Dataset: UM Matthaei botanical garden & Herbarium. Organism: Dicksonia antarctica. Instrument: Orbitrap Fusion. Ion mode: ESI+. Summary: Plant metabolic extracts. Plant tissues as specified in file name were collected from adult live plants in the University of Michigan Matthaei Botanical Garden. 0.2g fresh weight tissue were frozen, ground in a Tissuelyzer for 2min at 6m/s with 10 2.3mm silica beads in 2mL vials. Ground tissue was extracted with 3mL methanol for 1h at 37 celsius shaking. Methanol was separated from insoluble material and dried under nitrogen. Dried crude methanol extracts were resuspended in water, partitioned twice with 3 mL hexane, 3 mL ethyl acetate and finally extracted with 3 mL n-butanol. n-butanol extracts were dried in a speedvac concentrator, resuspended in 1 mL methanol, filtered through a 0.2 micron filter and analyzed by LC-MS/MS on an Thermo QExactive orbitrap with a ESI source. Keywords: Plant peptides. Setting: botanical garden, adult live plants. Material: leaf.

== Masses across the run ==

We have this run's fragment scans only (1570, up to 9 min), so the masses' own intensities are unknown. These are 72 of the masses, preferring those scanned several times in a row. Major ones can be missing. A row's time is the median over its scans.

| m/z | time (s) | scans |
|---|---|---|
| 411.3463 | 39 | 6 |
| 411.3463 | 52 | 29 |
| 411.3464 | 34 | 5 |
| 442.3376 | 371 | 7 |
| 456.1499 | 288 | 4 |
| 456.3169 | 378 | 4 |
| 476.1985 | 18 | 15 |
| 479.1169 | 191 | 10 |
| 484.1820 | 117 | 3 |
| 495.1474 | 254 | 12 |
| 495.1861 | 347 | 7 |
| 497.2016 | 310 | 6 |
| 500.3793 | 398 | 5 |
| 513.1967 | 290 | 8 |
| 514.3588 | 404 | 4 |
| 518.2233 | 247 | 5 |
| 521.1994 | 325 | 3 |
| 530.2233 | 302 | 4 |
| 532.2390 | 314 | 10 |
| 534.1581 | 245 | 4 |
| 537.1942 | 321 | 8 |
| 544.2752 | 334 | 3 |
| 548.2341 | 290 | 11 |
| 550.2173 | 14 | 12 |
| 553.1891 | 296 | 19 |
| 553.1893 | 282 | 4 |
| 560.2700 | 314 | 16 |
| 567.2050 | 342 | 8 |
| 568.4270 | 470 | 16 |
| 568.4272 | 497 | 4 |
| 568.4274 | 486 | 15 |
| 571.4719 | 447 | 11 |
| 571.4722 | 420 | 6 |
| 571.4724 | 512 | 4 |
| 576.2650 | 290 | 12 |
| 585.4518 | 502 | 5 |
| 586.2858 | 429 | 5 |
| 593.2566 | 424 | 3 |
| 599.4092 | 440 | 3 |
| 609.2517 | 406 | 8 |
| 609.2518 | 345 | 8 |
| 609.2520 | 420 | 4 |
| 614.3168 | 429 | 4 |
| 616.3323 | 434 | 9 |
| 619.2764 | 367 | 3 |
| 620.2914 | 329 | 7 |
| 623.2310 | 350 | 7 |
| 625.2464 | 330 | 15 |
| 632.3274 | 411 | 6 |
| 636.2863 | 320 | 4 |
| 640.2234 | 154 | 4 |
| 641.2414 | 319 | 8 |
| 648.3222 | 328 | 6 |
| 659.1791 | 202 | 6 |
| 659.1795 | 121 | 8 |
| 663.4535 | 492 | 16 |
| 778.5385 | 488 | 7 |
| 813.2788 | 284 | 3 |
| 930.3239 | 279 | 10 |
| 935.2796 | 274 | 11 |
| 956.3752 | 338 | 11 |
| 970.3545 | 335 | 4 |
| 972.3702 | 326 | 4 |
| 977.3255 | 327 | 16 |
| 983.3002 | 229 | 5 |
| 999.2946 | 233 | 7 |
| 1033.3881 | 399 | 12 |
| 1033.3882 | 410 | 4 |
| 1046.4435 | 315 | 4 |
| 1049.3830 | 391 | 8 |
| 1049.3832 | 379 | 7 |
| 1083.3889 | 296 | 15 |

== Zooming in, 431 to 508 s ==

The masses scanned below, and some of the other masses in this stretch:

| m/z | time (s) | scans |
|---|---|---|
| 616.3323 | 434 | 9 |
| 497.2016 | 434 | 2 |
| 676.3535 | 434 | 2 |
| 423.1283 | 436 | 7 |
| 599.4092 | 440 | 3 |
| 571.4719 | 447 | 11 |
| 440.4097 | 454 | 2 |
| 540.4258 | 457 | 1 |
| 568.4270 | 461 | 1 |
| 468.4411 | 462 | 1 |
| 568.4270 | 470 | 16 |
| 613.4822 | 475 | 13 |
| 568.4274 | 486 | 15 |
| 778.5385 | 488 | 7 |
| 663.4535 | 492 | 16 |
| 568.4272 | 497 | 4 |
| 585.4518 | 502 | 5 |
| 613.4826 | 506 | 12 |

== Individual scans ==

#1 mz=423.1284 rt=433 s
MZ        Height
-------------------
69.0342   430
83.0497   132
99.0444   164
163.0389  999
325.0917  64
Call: [M+H-H2O]+ of C20H24O11; a weak lead is C=C(CCO)C(=O)OCC1OC(OC(=O)C=Cc2ccc(O)c(O)c2)C(O)C(O)C1O or something close to it. Confidence 0.51.
Peak formulas, by exact mass:
- 325.0917 C15H17O8+
- 99.0444 C5H7O2+
- 83.0497 C5H7O+
- 69.0342 C4H5O+
Structure candidates for C20H24O11 [M+H-H2O]+, most likely first:
- C=C(CCO)C(=O)OCC1OC(OC(=O)C=Cc2ccc(O)c(O)c2)C(O)C(O)C1O, p=0.41
- not listed, p=0.59

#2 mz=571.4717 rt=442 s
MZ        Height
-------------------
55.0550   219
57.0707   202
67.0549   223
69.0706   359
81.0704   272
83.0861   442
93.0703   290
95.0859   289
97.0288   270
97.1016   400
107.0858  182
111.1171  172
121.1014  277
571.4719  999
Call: Best ion formula, uncertain: C37H63O4+.
Peak formulas, by exact mass:
- 571.4719 C37H63O4+ precursor
- 121.1014 C9H13+
- 111.1171 C8H15+
- 107.0858 C8H11+
- 97.1016 C7H13+
- 97.0288 C5H5O2+
- 95.0859 C7H11+
- 93.0703 C7H9+
- 83.0861 C6H11+
- 81.0704 C6H9+
- 69.0706 C5H9+
- 67.0549 C5H7+
- 57.0707 C4H9+
- 55.0550 C4H7+

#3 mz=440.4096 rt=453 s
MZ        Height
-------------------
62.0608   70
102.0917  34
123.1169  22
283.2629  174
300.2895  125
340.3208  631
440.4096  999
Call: Likely formula C27H53NO3 ([M+H]+, ion C27H54NO3+). Confidence 0.97. Class: Fatty Acyls.
Peak formulas, by exact mass:
- 440.4096 C27H54NO3+ precursor
- 340.3208 C21H42NO2+
- 300.2895 C18H38NO2+
- 283.2629 C18H35O2+
- 102.0917 C5H12NO+
- 62.0608 C2H8NO+
Structure candidates for C27H53NO3 [M+H]+, most likely first:
- CCCCCCCCCCCCCCCC(=O)OCCN1C(C)(C)CC(O)CC1(C)C (in silico), p=0.20
- not listed, p=0.80

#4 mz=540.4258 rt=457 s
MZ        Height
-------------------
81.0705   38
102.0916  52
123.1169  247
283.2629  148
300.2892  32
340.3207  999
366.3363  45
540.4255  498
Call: The ion is C31H58NO6+. Confidence 0.99.
Peak formulas, by exact mass:
- 540.4255 C31H58NO6+ precursor
- 366.3363 C23H44NO2+
- 340.3207 C21H42NO2+
- 283.2629 C18H35O2+
- 123.1169 C9H15+
- 102.0916 C5H12NO+

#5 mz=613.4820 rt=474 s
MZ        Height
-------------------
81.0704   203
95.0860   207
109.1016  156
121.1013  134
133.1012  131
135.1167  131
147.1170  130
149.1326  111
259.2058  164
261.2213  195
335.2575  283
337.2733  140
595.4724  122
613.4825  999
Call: Likely formula C39H64O5 ([M+H]+, ion C39H65O5+). Confidence 0.98.
Peak formulas, by exact mass:
- 613.4825 C39H65O5+ precursor
- 595.4724 C39H63O4+
- 337.2733 C21H37O3+
- 335.2575 C21H35O3+
- 261.2213 C18H29O+
- 259.2058 C18H27O+
- 149.1326 C11H17+
- 147.1170 C11H15+
- 135.1167 C10H15+
- 133.1012 C10H13+
- 121.1013 C9H13+
- 109.1016 C8H13+
- 95.0860 C7H11+
- 81.0704 C6H9+

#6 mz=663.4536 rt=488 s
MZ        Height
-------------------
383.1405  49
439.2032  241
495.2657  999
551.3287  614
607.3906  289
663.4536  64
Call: Neutral formula C42H63O4P ([M+H]+); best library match Tris(2,4-di-tert-butylphenyl)phosphate, SMILES CC(C)(C)c1ccc(OP(=O)(Oc2ccc(C(C)(C)C)cc2C(C)(C)C)Oc2ccc(C(C)(C)C)cc2C(C)(C)C)c(C(C)(C)C)c1. Isomers are not excluded.
Peak formulas, by exact mass:
- 663.4536 C42H64O4P+ precursor
- 607.3906 C38H56O4P+
- 551.3287 C34H48O4P+
- 495.2657 C30H40O4P+
- 439.2032 C26H32O4P+
- 383.1405 C22H24O4P+

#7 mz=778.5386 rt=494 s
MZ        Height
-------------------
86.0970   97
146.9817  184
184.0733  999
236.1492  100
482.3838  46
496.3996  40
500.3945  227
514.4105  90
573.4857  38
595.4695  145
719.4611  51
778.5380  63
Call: The ion is C42H78NNaO8P+. Confidence 0.97.
Peak formulas, by exact mass:
- 778.5380 C42H78NNaO8P+ precursor
- 719.4611 C39H69NaO8P+
- 236.1492 C10H22NO5+
- 146.9817 C2H5NaO4P+
- 86.0970 C5H12N+

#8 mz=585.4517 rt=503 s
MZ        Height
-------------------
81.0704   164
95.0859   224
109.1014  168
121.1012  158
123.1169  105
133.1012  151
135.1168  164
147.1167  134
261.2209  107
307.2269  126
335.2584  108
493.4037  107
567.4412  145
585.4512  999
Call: The ion is C37H61O5+. Confidence 0.96.
Peak formulas, by exact mass:
- 585.4512 C37H61O5+ precursor
- 567.4412 C37H59O4+
- 493.4037 C34H53O2+
- 335.2584 C21H35O3+
- 307.2269 C19H31O3+
- 261.2209 C18H29O+
- 147.1167 C11H15+
- 135.1168 C10H15+
- 133.1012 C10H13+
- 123.1169 C9H15+
- 121.1012 C9H13+
- 109.1014 C8H13+
- 95.0859 C7H11+
- 81.0704 C6H9+

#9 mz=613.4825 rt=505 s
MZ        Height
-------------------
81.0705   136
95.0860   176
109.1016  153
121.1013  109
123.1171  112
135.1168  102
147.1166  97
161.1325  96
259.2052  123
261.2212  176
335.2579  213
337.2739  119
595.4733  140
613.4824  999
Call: The ion is C39H65O5+. Confidence 1.00. Class: Glycerolipids.
Peak formulas, by exact mass:
- 613.4824 C39H65O5+ precursor
- 595.4733 C39H63O4+
- 337.2739 C21H37O3+
- 335.2579 C21H35O3+
- 261.2212 C18H29O+
- 259.2052 C18H27O+
- 161.1325 C12H17+
- 147.1166 C11H15+
- 135.1168 C10H15+
- 123.1171 C9H15+
- 121.1013 C9H13+
- 109.1016 C8H13+
- 95.0860 C7H11+
- 81.0705 C6H9+

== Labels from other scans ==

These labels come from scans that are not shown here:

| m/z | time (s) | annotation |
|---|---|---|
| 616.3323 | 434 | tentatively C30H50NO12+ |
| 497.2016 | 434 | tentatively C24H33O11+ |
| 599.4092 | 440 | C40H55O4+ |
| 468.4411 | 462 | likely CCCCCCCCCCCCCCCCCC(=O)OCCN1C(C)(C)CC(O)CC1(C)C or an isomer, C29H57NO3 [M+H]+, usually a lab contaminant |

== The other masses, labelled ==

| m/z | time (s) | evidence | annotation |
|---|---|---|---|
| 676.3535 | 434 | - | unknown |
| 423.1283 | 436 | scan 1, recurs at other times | tentatively C=C(CCO)C(=O)OCC1OC(OC(=O)C=Cc2ccc(O)c(O)c2)C(O)C(O)C1O or an isomer, C20H24O11 [M+H-H2O]+ (perhaps background, or a peak's tail) |
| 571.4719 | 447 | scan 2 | tentatively C37H63O4+ |
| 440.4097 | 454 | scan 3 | probably C27H53NO3 [M+H]+ |
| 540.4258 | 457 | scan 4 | C31H58NO6+ |
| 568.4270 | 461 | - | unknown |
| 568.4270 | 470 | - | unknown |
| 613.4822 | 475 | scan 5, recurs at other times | probably C39H64O5 [M+H]+ (perhaps background, or a peak's tail) |
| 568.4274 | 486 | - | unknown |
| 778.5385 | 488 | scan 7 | C42H78NNaO8P+ |
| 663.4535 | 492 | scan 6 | putatively Tris(2,4-di-tert-butylphenyl)phosphate, C42H63O4P [M+H]+, usually a lab contaminant |
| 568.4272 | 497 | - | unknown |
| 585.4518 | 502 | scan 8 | C37H61O5+ |
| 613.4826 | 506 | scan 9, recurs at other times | C39H65O5+ (perhaps background, or a peak's tail) |